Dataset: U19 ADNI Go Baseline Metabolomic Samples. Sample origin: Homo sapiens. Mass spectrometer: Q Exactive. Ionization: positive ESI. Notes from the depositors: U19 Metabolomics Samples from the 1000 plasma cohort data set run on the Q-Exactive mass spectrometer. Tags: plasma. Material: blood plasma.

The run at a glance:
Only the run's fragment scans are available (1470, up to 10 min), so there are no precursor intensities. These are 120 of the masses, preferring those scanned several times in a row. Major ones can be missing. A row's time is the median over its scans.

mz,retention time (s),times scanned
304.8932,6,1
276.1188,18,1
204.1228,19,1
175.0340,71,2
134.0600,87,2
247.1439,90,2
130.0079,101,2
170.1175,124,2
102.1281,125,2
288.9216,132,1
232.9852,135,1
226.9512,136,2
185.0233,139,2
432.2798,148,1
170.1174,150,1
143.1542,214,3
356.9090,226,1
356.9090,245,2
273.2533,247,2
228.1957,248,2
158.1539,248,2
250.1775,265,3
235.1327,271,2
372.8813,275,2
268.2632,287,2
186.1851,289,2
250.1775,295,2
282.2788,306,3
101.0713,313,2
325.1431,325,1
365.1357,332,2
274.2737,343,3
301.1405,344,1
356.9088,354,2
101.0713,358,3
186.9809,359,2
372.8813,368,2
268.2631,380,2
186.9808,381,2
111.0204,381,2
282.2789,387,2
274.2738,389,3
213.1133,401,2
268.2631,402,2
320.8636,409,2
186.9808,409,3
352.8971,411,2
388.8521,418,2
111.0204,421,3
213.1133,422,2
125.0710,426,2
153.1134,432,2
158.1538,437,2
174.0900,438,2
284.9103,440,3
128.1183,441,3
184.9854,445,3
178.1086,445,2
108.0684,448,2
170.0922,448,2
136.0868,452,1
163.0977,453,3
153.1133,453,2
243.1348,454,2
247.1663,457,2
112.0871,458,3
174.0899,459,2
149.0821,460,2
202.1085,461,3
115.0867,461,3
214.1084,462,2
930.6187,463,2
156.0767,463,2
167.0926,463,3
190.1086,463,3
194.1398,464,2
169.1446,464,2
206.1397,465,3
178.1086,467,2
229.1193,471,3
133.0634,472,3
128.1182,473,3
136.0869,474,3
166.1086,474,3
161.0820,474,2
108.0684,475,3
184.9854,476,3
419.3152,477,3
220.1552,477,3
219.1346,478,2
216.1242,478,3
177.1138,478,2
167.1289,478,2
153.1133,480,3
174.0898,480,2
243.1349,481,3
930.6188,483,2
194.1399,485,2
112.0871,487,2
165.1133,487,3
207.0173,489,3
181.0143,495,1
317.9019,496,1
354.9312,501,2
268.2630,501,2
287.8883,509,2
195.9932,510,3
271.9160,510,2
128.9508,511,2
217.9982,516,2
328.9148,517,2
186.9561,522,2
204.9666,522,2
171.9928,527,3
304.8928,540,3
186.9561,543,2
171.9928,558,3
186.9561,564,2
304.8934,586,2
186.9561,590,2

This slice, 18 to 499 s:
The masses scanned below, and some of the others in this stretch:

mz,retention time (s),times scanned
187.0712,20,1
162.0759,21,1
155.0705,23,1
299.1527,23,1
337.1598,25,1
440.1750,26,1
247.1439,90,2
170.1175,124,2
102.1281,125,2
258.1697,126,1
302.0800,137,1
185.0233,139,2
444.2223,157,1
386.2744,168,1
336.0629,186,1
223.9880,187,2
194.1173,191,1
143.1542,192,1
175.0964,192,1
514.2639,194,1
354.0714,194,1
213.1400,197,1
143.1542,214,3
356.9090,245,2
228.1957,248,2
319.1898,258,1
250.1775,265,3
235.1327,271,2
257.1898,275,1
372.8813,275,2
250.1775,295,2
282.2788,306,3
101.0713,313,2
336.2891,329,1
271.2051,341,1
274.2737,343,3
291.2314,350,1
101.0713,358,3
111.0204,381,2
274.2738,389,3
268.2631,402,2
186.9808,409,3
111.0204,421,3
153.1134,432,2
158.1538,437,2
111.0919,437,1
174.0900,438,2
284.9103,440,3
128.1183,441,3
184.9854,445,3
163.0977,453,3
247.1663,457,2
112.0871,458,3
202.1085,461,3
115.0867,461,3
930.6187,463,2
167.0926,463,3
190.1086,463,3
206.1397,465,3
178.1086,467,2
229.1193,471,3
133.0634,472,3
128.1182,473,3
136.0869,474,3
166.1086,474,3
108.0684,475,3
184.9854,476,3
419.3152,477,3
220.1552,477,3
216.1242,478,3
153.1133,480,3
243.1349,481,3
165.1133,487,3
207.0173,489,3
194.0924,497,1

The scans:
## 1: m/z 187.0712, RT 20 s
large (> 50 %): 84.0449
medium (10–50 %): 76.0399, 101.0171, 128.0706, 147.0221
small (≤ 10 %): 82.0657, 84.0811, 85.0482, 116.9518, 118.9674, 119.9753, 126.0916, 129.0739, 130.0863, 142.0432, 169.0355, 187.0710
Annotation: Ion C7H11N2O4+, likely [M+H]+ of C7H10N2O4; structure open. (p = 0.90). Likely class: Carboxylic acids and derivatives.
Ranked candidates for C7H10N2O4 [M+H]+: Pyroglutamylglycine, O=C(O)CNC(=O)C1CCC(O)=N1 (0.10) | not listed (0.90)

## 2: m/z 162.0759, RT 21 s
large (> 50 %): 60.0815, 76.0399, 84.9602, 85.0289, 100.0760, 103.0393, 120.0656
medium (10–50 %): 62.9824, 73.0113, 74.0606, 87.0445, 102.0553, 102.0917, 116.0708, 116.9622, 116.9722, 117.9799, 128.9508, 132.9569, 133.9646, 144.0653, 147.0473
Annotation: The ion is C6H12NO4+. (p = 1.00).
Ranked candidates for C6H11NO4 [M+H]+: N-acetyl-threonine, CC(=O)NC(C(=O)O)C(C)O (0.15) | not listed (0.85)

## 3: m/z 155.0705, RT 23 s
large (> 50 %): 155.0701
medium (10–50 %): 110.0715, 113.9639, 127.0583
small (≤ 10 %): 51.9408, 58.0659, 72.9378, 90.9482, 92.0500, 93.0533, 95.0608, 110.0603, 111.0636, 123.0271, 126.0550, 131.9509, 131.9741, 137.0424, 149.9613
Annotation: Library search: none. No formula scored well. By mass alone: 126.0550 C6H8NO2+, 110.0715 C5H8N3+, 110.0603 C6H8NO+, 95.0608 C5H7N2+, 92.0500 C6H6N+.

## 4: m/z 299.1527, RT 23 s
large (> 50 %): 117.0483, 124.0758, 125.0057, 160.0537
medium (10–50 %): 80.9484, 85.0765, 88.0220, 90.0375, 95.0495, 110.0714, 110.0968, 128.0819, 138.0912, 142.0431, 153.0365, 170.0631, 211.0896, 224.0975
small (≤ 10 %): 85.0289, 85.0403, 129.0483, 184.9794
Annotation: Ion C13H23N4O2S+, likely [M+H]+ of C13H22N4O2S; structure open. (p = 0.87) Likely class: Organonitrogen compounds.

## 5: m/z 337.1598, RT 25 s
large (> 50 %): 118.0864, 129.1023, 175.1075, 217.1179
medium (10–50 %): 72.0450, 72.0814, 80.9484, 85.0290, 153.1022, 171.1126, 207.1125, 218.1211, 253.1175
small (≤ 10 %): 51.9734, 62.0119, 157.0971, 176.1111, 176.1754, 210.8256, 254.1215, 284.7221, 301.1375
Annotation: Ion C13H25N2O8+, likely [M+H]+ of C13H24N2O8; structure open. (p = 0.98). Likely class: Carboxylic acids and derivatives.
Ranked candidates for C13H24N2O8 [M+H]+: CC(C)C(NC(=O)CNC1OC(CO)C(O)C(O)C1O)C(=O)O (in silico) (0.08) | CC(C)C(NC(=O)CNC(C=O)C(O)C(O)C(O)CO)C(=O)O (in silico) (0.03) | CC(C)C(NC(=O)CNC1C(O)OC(CO)C(O)C1O)C(=O)O (in silico) (0.03) | not listed (0.86)

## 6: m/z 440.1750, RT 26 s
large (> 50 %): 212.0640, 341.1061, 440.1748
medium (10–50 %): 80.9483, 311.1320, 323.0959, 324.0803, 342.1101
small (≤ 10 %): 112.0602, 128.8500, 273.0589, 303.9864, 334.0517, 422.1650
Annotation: Ion C16H27N5NaO8+, likely [M+Na]+ of C16H27N5O8; structure open. (p = 0.98).
Ranked candidates for C16H27N5O8 [M+Na]+: CC(C)C(NC(=O)CNC(=O)C(CC(N)=O)NC(=O)CCC(N)C(=O)O)C(=O)O (in silico) (0.11) | not listed (0.89)

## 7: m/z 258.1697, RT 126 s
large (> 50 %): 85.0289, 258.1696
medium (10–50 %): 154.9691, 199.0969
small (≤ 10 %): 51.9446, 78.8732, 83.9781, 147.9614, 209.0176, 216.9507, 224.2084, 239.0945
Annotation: Assigned product ions: 199.0969 C10H15O4+, 85.0289 C4H5O2+. Ion formula probably C13H24NO4+. (p = 0.72)

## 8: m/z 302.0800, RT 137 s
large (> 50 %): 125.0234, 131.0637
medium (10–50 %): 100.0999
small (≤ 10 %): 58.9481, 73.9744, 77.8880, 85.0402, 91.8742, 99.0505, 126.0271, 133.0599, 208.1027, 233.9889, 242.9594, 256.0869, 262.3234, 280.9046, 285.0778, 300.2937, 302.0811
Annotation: [M+H]+ of C11H15N3O5S, probably CNC(=C[N+](=O)[O-])NCCSCc1ccc(C(=O)O)o1. (p = 0.74). Likely class: Furans.
Ranked candidates for C11H15N3O5S [M+H]+: CNC(=C[N+](=O)[O-])NCCSCc1ccc(C(=O)O)o1 (0.74) | not listed (0.26)

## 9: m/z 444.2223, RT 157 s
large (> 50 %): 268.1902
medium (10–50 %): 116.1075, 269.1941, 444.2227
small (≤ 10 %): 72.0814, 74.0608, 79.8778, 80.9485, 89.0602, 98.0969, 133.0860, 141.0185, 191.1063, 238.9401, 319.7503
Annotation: Ion C21H34NO9+, likely [M+H]+ of C21H33NO9; structure open. (p = 0.94).
Ranked candidates for C21H33NO9 [M+H]+: COCCc1ccc(OCC(CNC(C)C)OC2OC(C(=O)O)C(O)C(O)C2O)cc1 (in silico) (0.22) | not listed (0.78)

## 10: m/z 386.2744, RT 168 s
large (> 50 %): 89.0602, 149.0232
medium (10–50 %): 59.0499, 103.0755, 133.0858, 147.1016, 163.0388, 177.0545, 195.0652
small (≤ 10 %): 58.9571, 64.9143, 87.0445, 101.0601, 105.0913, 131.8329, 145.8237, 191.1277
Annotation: Ion C17H40NO8+, likely [M+NH4]+ of C17H36O8; structure open. (p = 0.96)

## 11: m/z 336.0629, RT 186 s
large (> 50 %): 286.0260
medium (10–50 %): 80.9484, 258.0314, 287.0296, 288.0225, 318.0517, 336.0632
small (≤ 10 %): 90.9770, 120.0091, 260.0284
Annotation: Ion C16H15ClNO5+, likely [M+H]+ of C16H14ClNO5; structure open. (p = 0.90).
Ranked candidates for C16H14ClNO5 [M+H]+: COC(=O)c1c(C)nc(CO)c(C(=O)O)c1-c1ccccc1Cl (0.43) | COC(=O)c1c(CO)nc(C)c(C(=O)O)c1-c1ccccc1Cl (in silico) (0.04) | COCC(=O)N(c1ccccc1O)c1cc(Cl)ccc1C(=O)O (0.04) | not listed (0.49)

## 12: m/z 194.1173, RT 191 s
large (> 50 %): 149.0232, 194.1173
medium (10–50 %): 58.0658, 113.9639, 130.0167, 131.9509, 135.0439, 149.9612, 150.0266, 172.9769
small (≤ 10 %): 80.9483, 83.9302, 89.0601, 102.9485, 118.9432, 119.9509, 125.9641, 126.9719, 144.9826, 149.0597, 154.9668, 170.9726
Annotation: Ion formula probably C11H16NO2+. A better scan would help confirm this. Much of the strong signal is not assigned to this ion.

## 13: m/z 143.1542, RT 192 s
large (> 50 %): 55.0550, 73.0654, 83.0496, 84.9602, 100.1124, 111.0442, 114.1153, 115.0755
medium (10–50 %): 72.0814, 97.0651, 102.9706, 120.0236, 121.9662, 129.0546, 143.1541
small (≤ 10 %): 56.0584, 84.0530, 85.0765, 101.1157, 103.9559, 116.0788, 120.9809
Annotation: Ion C8H19N2+, likely [M+H]+ of C8H18N2; structure open. Much of the strong signal is not assigned to this ion.

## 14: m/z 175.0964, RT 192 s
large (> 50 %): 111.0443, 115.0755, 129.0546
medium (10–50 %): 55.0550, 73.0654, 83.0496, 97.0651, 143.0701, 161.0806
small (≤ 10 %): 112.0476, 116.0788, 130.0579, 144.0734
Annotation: [M+H]+ of C8H14O4, probably Dimethyl adipate, COC(=O)CCCCC(=O)OC. (p = 0.77). Likely class: Fatty Acyls.
Ranked candidates for C8H14O4 [M+H]+: Dimethyl adipate, COC(=O)CCCCC(=O)OC (0.77) | not listed (0.23)

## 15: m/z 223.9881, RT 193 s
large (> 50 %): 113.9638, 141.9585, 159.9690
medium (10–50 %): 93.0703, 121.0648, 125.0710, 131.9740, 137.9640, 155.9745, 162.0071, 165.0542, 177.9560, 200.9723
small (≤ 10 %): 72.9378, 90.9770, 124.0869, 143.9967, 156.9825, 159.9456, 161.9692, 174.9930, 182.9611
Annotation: Reads as inorganic or metal-containing ion. (p = 0.80)

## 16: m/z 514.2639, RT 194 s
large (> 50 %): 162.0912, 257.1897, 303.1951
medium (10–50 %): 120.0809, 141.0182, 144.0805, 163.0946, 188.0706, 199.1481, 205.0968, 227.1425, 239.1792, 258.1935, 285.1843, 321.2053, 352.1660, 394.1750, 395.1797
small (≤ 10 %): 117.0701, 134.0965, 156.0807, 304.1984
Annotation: Peaks explained: 303.1951 C19H27O3+, 285.1843 C19H25O2+, 257.1897 C18H25O+, 239.1792 C18H23+, 188.0706 C11H10NO2+, 162.0912 C10H12NO+. The ion is C25H40NO10+. (p = 0.98)

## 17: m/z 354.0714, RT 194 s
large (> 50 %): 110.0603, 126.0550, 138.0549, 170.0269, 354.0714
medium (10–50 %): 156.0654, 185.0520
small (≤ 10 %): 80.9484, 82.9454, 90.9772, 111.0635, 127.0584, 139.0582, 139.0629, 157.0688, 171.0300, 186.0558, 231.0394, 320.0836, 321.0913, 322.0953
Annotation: Assigned ions: 320.0836 C15H12F2N3O3+, 170.0269 C7H8NO2S+, 138.0549 C7H8NO2+, 126.0550 C6H8NO2+. [M+H]+ of C15H13F2N3O3S. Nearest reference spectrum 4'-O-Demethyl pantoprazole sulfide, COc1c(CSc2nc3ccc(OC(F)F)cc3[nH]2)[nH]ccc1=O; the fit is partial, so an isomer is as likely.

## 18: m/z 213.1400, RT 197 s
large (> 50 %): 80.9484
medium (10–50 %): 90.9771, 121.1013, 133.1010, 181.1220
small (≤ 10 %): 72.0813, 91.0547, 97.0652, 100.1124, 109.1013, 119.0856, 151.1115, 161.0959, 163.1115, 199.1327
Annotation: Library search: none. No formula scored well. By mass alone: 133.1010 C10H13+, 121.1013 C9H13+, 119.0856 C9H11+.

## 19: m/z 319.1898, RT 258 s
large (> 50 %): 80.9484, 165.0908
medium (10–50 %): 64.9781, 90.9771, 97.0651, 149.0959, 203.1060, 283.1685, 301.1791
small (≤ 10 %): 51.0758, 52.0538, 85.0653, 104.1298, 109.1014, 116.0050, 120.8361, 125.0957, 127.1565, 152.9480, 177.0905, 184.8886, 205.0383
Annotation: Assigned ions: 301.1791 C19H25O3+, 283.1685 C19H23O2+, 203.1060 C13H15O2+, 165.0908 C10H13O2+, 149.0959 C10H13O+, 97.0651 C6H9O+. The ion is C19H27O4+. (p = 0.93)

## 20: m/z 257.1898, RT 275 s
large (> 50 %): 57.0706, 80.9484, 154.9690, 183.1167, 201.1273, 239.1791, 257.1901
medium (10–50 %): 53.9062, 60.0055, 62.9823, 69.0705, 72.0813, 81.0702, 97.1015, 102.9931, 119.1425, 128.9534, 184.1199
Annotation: Fragment formulas: 239.1791 C18H23+, 183.1167 C14H15+. Ion C18H25O+, likely [M+H]+ of C18H24O; structure open. (p = 0.78).
Ranked candidates for C18H24O [M+H]+: CC12CCCC1c1ccc3c(c1CC2)CCC(O)C3 (0.08) | CC12CCc3c(ccc4c3CCCC4)C1CCC2O (0.05) | not listed (0.87)

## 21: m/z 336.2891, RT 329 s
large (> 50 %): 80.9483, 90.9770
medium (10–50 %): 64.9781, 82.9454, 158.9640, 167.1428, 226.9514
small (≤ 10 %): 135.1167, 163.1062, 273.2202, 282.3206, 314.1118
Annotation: The ion is C21H38NO2+. A better scan would help confirm this. Much of the strong signal is not assigned to this ion.

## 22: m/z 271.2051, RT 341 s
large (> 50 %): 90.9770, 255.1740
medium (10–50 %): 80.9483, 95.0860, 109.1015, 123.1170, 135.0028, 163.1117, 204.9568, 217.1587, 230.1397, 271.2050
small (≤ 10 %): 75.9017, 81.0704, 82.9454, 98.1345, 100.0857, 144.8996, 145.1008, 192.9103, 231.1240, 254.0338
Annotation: Ion formula probably C19H27O+. Another ion of the same compound would help confirm this. (p = 0.84)

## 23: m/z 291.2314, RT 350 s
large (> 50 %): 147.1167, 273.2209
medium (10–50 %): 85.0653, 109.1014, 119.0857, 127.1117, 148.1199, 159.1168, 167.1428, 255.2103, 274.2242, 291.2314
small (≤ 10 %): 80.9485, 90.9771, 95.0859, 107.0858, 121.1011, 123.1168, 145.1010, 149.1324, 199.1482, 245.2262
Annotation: Peaks explained: 273.2209 C19H29O+, 147.1167 C11H15+. The ion is C19H31O2+. (p = 1.00)

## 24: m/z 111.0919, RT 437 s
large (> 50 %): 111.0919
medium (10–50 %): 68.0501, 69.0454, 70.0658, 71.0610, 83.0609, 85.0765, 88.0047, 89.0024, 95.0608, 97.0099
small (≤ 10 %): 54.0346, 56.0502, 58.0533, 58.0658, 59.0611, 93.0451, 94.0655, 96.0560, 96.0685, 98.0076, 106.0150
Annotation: Fragment formulas: 95.0608 C5H7N2+, 85.0765 C4H9N2+, 71.0610 C3H7N2+, 70.0658 C4H8N+, 69.0454 C3H5N2+, 68.0501 C4H6N+. The ion is C6H11N2+. (p = 1.00)

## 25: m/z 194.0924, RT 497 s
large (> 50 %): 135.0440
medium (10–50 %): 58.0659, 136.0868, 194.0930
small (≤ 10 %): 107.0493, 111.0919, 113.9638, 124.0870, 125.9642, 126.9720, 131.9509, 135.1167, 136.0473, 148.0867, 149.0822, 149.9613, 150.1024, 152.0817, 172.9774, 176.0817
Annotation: Assigned product ions: 176.0817 C9H10N3O+, 136.0868 C7H10N3+, 135.0440 C8H7O2+, 58.0659 C3H8N+. The ion is C9H12N3O2+. (p = 0.92)

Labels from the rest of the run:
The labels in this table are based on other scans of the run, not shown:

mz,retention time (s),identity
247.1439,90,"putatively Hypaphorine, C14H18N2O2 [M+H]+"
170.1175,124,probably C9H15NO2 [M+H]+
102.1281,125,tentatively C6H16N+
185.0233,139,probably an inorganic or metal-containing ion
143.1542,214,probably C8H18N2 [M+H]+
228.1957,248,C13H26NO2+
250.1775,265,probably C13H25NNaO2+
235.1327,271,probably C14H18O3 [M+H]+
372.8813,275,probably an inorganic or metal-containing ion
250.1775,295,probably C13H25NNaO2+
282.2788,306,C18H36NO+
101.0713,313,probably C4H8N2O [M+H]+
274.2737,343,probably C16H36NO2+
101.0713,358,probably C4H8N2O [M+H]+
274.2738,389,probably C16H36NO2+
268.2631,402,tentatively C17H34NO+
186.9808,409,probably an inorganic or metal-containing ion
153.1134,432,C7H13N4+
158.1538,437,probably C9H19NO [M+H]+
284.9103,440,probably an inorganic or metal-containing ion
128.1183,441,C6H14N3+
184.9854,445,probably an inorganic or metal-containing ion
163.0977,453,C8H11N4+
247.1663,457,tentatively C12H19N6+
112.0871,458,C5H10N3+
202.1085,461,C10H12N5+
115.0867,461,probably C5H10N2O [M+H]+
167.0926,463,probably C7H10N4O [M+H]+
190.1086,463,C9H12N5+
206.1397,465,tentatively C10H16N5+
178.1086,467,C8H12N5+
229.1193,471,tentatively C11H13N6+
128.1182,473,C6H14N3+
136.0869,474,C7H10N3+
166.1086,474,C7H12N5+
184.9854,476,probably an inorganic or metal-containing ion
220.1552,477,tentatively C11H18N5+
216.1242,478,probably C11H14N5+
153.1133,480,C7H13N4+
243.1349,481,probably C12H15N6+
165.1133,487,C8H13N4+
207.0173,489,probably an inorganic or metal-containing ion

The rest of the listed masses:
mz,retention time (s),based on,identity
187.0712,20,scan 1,probably C7H10N2O4 [M+H]+
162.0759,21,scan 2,C6H12NO4+
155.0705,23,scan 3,not assigned
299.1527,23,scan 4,probably C13H22N4O2S [M+H]+
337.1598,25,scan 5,probably C13H24N2O8 [M+H]+
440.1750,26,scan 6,probably C16H27N5O8 [M+Na]+
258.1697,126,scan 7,tentatively C13H24NO4+
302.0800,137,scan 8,"likely CNC(=C[N+](=O)[O-])NCCSCc1ccc(C(=O)O)o1, C11H15N3O5S [M+H]+"
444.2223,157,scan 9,probably C21H33NO9 [M+H]+
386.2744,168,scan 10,probably C17H36O8 [M+NH4]+
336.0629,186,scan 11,probably C16H14ClNO5 [M+H]+
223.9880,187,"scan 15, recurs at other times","probably an inorganic or metal-containing ion (perhaps background, or a peak's tail)"
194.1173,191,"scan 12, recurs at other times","tentatively C11H16NO2+ (the spectrum may be mixed) (perhaps background, or a peak's tail)"
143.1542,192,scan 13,probably C8H18N2 [M+H]+ (the spectrum may be mixed)
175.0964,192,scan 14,"likely Dimethyl adipate, C8H14O4 [M+H]+, usually a lab contaminant"
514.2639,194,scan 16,C25H40NO10+
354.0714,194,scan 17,"tentatively 4'-O-Demethyl pantoprazole sulfide or an isomer, C15H13F2N3O3S [M+H]+"
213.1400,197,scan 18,not assigned
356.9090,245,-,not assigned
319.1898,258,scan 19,C19H27O4+
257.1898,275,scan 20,probably C18H24O [M+H]+
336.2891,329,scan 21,probably C21H38NO2+ (the spectrum may be mixed)
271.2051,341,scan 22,tentatively C19H27O+
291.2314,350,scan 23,C19H31O2+
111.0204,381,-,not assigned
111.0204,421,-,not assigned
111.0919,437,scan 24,C6H11N2+
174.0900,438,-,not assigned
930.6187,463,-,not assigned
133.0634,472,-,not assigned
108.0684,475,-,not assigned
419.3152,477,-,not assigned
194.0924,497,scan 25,C9H12N3O2+